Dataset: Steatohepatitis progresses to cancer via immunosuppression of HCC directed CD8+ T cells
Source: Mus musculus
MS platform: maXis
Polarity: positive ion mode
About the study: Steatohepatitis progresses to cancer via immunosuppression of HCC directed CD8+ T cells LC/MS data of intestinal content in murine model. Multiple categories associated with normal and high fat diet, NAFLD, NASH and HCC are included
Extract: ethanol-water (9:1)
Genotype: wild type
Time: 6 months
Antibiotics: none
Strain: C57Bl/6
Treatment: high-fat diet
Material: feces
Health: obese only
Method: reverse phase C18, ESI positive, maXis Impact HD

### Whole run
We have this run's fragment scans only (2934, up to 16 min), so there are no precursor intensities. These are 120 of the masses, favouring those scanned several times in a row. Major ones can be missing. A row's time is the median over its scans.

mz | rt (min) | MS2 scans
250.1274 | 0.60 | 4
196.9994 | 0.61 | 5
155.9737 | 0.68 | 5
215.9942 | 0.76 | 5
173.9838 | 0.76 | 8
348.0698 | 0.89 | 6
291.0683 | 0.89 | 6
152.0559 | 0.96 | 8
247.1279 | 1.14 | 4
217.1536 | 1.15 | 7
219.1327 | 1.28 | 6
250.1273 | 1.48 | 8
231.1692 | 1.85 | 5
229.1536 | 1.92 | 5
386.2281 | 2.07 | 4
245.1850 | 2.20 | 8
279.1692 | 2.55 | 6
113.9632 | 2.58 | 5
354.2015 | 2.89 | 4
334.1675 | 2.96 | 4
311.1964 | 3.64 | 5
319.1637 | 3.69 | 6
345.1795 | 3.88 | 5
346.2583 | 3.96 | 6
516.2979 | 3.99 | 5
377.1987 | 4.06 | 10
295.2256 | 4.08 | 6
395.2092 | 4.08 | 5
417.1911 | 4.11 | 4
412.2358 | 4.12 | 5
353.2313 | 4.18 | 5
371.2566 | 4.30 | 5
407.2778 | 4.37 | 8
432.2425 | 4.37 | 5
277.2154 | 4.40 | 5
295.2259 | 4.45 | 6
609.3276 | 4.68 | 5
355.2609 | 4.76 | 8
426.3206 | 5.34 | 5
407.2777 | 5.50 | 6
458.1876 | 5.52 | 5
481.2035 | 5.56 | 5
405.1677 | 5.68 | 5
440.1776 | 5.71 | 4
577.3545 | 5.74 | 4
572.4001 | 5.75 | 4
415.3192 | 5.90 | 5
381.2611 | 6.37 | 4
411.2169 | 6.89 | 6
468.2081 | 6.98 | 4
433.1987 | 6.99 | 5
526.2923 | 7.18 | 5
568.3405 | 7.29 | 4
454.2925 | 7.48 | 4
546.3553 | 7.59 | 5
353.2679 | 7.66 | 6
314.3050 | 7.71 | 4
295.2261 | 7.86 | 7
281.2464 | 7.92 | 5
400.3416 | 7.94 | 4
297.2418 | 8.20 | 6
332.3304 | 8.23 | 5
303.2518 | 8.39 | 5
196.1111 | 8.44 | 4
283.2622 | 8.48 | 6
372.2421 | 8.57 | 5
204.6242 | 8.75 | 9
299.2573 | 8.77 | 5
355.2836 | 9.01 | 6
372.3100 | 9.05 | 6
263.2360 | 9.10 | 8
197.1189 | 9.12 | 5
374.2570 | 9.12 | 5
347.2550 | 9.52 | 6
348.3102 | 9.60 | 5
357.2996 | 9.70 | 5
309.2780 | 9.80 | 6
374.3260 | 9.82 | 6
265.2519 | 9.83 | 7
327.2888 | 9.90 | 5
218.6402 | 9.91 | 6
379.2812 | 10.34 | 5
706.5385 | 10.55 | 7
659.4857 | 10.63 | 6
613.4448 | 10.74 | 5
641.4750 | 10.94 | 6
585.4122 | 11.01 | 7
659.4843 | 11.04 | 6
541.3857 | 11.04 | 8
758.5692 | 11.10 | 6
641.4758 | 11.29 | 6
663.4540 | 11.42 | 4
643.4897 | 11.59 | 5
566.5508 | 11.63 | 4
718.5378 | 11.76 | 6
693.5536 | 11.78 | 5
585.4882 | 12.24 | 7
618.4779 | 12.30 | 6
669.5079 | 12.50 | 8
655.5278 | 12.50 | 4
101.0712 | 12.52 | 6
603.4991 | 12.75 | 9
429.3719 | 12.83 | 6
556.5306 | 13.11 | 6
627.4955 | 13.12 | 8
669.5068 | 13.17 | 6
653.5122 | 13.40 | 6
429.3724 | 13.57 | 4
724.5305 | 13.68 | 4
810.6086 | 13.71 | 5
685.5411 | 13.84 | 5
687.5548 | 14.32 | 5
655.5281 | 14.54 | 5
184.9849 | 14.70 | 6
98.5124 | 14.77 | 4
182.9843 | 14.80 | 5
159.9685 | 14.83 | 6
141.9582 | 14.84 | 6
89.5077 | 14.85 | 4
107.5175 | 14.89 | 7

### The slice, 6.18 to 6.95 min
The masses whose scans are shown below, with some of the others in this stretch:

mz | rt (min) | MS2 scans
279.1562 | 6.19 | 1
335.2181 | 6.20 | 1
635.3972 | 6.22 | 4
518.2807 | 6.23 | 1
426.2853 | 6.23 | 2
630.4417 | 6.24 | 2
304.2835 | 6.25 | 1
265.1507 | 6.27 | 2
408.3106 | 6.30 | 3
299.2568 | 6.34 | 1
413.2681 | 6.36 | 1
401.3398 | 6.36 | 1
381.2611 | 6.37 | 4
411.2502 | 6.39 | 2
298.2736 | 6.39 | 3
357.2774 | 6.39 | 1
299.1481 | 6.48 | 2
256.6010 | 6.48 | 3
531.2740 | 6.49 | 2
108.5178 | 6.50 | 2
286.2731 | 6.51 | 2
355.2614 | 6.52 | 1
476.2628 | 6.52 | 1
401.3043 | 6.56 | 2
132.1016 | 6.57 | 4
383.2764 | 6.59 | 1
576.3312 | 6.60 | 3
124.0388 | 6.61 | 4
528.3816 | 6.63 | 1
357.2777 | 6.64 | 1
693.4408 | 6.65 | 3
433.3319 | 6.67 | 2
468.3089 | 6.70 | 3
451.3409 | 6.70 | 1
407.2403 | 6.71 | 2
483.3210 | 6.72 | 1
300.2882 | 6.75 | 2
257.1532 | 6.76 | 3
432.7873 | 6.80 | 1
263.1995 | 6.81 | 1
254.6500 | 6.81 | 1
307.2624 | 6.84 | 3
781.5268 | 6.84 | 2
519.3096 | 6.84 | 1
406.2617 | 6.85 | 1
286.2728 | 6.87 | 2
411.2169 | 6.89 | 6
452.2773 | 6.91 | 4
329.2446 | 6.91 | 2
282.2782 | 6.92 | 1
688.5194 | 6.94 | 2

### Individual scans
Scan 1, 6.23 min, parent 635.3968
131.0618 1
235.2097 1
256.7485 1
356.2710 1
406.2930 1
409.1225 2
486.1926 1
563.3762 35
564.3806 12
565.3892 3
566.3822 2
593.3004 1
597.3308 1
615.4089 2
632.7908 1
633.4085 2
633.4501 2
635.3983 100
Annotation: Tentative composition C30H60NaO12+. Another ion of the same compound would help confirm this.

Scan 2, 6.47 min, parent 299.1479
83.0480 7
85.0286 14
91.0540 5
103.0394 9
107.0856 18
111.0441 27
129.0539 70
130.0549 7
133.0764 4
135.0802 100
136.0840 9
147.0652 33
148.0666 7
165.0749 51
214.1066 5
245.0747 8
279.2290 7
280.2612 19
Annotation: C15H23O6+; most likely C15H22O6 as [M+H]+. No structure assigned.
Candidates for C15H22O6 [M+H]+, with the chance of each: Cc1ccc(C2OCC(O)C(C(O)C(O)CO)O2)cc1C: 0.17; Cc1ccc(C2OC(CO)C(O)C(C(O)CO)O2)cc1C: 0.08; Cc1ccc(C2OCC(O)C(C(O)C(O)CO)O2)c(C)c1: 0.06; other: 0.69
Fragment ions: 165.0749 C6H13O5+; 147.0652 C6H11O4+; 135.0802 C9H11O+; 129.0539 C6H9O3+; 111.0441 C6H7O2+; 107.0856 C8H11+; 103.0394 C4H7O3+; 91.0540 C7H7+; 85.0286 C4H5O2+; 83.0480 C5H7O+

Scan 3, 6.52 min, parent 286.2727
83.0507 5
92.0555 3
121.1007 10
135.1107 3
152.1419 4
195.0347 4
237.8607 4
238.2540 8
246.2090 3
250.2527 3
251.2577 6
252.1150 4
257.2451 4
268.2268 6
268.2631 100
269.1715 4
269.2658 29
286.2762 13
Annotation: C17H36NO2+; most likely C17H35NO2 as [M+H]+. No structure assigned. This scan alone may not settle the call.
Fragment ions: 286.2762 C17H36NO2+ (precursor); 268.2631 C17H34NO+; 121.1007 C9H13+

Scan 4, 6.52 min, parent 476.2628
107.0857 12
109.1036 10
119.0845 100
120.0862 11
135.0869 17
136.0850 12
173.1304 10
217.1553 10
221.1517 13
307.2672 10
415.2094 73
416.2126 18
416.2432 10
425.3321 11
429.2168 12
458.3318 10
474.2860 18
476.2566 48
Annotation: Tentative composition C26H38NO7+.
Fragment ions: 416.2432 C24H34NO5+; 415.2094 C24H31O6+; 119.0845 C9H11+; 107.0857 C8H11+

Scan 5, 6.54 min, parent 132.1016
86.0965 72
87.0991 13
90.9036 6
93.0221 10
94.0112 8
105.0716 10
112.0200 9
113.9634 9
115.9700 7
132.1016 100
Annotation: C6H14NO2+; most likely C6H13NO2 as [M+H]+. No structure assigned. Likely class: Carboxylic acids and derivatives. This scan alone may not settle the call.
Candidates for C6H13NO2 [M+H]+, with the chance of each: Isoleucine, CCC(C)C(N)C(=O)O: 0.19; Leucine, CC(C)CC(N)C(=O)O: 0.05; other: 0.76
Fragment ions: 132.1016 C6H14NO2+ (precursor); 86.0965 C5H12N+

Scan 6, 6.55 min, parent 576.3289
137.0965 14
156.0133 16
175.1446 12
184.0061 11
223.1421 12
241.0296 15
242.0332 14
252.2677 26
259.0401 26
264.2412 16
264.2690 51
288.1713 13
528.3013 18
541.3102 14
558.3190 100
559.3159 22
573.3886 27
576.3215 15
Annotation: Losses from the precursor: H2O to 558.3190. Fragments with one fitting formula: 137.0965 C9H13O+.

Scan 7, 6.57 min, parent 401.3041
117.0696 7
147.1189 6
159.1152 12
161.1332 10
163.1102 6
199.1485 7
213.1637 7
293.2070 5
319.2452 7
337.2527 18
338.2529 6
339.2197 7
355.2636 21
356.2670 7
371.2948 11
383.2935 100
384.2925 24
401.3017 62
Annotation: Ion formula C26H41O3+; adduct and structure open. This scan alone may not settle the call.
Fragment ions: 401.3017 C26H41O3+ (precursor); 383.2935 C26H39O2+; 371.2948 C25H39O2+; 355.2636 C24H35O2+; 337.2527 C24H33O+; 213.1637 C16H21+; 199.1485 C15H19+; 117.0696 C9H9+

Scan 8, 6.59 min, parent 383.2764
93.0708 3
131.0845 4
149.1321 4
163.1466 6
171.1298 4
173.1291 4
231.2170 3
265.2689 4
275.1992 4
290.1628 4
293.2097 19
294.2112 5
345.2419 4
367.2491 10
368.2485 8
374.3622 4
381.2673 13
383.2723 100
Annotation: Fragments with one fitting formula: 149.1321 C11H17+, 131.0845 C10H11+.

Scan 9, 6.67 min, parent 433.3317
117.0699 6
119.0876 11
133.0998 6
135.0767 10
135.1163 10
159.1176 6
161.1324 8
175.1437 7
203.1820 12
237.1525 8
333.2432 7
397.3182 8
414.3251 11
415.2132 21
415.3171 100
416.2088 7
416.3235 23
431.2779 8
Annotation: Tentative composition C27H45O4+.

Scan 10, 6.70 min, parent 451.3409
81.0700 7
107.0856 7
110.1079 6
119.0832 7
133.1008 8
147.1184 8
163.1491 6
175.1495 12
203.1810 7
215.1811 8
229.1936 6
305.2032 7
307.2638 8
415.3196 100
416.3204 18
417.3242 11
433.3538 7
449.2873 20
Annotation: Ion formula C27H47O5+; adduct and structure open.
Fragment ions: 415.3196 C27H43O3+; 307.2638 C20H35O2+; 229.1936 C17H25+; 133.1008 C10H13+; 107.0856 C8H11+; 81.0700 C6H9+

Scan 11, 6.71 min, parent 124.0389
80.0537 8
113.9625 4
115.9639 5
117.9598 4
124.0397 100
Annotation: Ion formula C6H6NO2+; adduct and structure open.

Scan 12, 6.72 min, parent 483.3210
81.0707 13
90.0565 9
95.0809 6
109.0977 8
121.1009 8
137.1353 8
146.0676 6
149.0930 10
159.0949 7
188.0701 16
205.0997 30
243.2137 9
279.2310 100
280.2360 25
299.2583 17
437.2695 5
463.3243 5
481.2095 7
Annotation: Fragments with one fitting formula: 121.1009 C9H13+.

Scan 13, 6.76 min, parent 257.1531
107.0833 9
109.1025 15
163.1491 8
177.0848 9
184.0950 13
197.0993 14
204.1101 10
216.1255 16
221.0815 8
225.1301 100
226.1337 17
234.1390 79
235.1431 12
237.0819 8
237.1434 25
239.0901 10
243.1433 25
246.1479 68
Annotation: Unassigned.

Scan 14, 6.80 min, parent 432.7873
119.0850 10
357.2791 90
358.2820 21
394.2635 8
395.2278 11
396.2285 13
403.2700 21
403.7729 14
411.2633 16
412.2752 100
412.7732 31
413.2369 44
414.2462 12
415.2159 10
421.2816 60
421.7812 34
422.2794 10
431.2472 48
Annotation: Fragments with one fitting formula: 119.0850 C9H11+.

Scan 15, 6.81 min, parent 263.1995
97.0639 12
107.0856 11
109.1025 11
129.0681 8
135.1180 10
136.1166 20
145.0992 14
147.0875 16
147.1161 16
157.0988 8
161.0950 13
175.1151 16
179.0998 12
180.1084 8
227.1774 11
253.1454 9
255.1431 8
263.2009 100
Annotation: Ion formula C17H27O2+; adduct and structure open.

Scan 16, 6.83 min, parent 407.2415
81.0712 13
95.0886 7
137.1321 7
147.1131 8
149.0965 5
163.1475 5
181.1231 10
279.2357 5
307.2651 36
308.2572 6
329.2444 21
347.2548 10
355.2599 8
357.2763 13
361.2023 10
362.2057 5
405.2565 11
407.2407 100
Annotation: Fragments with one fitting formula: 163.1475 C12H19+, 149.0965 C10H13O+, 137.1321 C10H17+.

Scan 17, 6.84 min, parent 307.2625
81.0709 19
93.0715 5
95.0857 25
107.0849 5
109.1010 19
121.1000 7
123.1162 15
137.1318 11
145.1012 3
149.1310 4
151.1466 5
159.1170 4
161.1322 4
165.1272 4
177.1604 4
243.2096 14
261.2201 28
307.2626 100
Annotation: C20H35O2+; most likely C20H34O2 as [M+H]+. No structure assigned. Likely class: Fatty Acyls.
Fragment ions: 307.2626 C20H35O2+ (precursor); 261.2201 C18H29O+; 243.2096 C18H27+; 165.1272 C11H17O+; 161.1322 C12H17+; 159.1170 C12H15+; 145.1012 C11H13+; 137.1318 C10H17+; 123.1162 C9H15+; 121.1000 C9H13+; 109.1010 C8H13+; 107.0849 C8H11+; 95.0857 C7H11+

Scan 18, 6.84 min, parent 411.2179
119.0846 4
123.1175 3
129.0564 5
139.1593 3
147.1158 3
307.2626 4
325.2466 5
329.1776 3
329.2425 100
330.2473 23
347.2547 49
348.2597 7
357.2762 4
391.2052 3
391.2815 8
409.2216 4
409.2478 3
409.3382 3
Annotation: C20H36NaO5S+; most likely C20H36O5S as [M+Na]+. No structure assigned. Likely class: Fatty Acyls.
Fragment ions: 347.2547 C20H36NaO3+; 329.2425 C20H34NaO2+; 307.2626 C20H35O2+

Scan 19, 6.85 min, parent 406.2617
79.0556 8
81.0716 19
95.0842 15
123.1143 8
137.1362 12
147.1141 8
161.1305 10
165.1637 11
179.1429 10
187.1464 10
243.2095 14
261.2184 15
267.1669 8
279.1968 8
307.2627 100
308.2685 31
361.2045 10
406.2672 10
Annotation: Appears at about the same time as scan 18, and together they fit one molecule, C20H36O5S, as [M+Na]+ there and [M+NH4]+ here. The ion is then C20H40NO5S+.
Fragment ions: 361.2045 C18H33O5S+; 307.2627 C20H35O2+; 279.1968 C14H31O3S+; 243.2095 C18H27+; 179.1429 C12H19O+; 165.1637 C12H21+

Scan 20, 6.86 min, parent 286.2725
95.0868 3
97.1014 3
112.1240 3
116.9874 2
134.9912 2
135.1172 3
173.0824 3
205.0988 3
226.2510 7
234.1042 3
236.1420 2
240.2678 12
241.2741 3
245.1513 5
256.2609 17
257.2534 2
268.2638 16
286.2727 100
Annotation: Ion formula C17H36NO2+; adduct and structure open.

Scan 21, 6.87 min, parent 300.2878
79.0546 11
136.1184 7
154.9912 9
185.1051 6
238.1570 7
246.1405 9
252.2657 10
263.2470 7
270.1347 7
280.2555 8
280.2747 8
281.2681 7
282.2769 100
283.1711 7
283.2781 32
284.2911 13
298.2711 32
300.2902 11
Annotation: Tentative composition C18H38NO2+.
Fragment ions: 300.2902 C18H38NO2+ (precursor); 282.2769 C18H36NO+; 79.0546 C6H7+

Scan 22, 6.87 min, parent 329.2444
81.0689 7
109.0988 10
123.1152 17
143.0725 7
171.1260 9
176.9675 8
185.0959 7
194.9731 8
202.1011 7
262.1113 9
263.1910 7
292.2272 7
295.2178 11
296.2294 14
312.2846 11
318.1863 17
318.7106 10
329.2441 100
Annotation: Comes out with scan 17, and together they fit one molecule, C20H34O2, as [M+H]+ there and [M+Na]+ here. The ion is then C20H34NaO2+.

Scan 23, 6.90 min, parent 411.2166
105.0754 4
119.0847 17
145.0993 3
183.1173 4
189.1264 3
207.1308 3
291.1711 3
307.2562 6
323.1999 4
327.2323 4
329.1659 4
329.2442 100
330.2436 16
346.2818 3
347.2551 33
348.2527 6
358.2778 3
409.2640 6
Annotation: C20H36NaO5S+; most likely C20H36O5S as [M+Na]+. No structure assigned. Likely class: Fatty Acyls.
Fragment ions: 347.2551 C20H36NaO3+; 329.2442 C20H34NaO2+; 327.2323 C17H36NaO2S+; 119.0847 C9H11+

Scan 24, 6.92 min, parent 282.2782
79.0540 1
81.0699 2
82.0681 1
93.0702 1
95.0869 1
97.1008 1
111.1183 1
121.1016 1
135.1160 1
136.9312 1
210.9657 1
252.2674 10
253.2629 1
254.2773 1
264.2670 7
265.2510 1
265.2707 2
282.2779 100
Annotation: Ion formula C18H36NO+; adduct and structure open.
Fragment ions: 282.2779 C18H36NO+ (precursor); 265.2510 C18H33O+; 264.2670 C18H34N+; 252.2674 C17H34N+; 135.1160 C10H15+; 121.1016 C9H13+; 97.1008 C7H13+; 93.0702 C7H9+; 81.0699 C6H9+; 79.0540 C6H7+

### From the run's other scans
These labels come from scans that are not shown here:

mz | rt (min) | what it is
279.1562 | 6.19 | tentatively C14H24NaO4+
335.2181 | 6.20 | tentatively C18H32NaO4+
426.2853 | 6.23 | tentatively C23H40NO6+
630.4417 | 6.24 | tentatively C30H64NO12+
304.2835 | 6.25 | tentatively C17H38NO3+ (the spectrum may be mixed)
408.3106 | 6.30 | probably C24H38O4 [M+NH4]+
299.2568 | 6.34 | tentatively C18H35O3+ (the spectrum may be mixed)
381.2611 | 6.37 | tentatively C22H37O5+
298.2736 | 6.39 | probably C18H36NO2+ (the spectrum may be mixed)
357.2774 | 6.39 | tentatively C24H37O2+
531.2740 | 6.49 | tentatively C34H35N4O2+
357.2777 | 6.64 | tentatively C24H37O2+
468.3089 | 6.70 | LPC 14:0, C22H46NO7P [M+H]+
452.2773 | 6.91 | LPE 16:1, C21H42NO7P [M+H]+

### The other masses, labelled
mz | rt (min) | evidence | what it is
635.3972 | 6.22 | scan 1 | tentatively C30H60NaO12+
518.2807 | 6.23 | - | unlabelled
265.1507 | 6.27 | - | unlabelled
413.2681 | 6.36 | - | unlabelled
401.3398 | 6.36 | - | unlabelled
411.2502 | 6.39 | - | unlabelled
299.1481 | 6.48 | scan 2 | probably C15H22O6 [M+H]+
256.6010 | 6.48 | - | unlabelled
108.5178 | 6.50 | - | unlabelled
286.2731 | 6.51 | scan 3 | probably C17H35NO2 [M+H]+
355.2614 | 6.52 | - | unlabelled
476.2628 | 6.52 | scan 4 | tentatively C26H38NO7+
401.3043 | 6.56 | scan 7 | probably C26H41O3+
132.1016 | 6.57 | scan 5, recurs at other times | probably C6H13NO2 [M+H]+ (perhaps background, or a peak's tail)
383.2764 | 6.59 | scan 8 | unlabelled
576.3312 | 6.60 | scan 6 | unlabelled
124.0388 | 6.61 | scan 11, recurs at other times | probably C6H6NO2+ (perhaps background, or a peak's tail)
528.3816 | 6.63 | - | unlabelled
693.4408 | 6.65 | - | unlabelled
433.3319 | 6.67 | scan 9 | tentatively C27H45O4+
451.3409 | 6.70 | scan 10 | C27H47O5+
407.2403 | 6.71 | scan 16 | unlabelled
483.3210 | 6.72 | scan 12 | unlabelled
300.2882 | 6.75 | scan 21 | tentatively C18H38NO2+
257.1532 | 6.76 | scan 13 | unlabelled
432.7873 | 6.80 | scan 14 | unlabelled
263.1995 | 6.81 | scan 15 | probably C17H27O2+
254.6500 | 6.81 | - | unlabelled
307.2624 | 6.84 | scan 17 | probably C20H34O2 [M+H]+
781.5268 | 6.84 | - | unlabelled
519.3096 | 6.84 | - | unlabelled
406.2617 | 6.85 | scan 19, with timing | probably [M+NH4]+ of the molecule that gives 411.2169 (C20H36O5S)
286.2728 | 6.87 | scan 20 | probably C17H36NO2+
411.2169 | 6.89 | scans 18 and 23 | probably C20H36O5S [M+Na]+
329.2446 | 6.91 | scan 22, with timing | probably [M+Na]+ of the molecule that gives 307.2624 (C20H34O2)
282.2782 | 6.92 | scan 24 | C18H36NO+
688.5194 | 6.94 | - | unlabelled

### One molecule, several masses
- At 6.84 min, 2 masses probably come from one molecule, C20H34O2: 307.2624 [M+H]+ and 329.2446 [M+Na]+.
- At 6.89 min, 2 masses probably come from one molecule, C20H36O5S: 411.2169 [M+Na]+ and 406.2617 [M+NH4]+.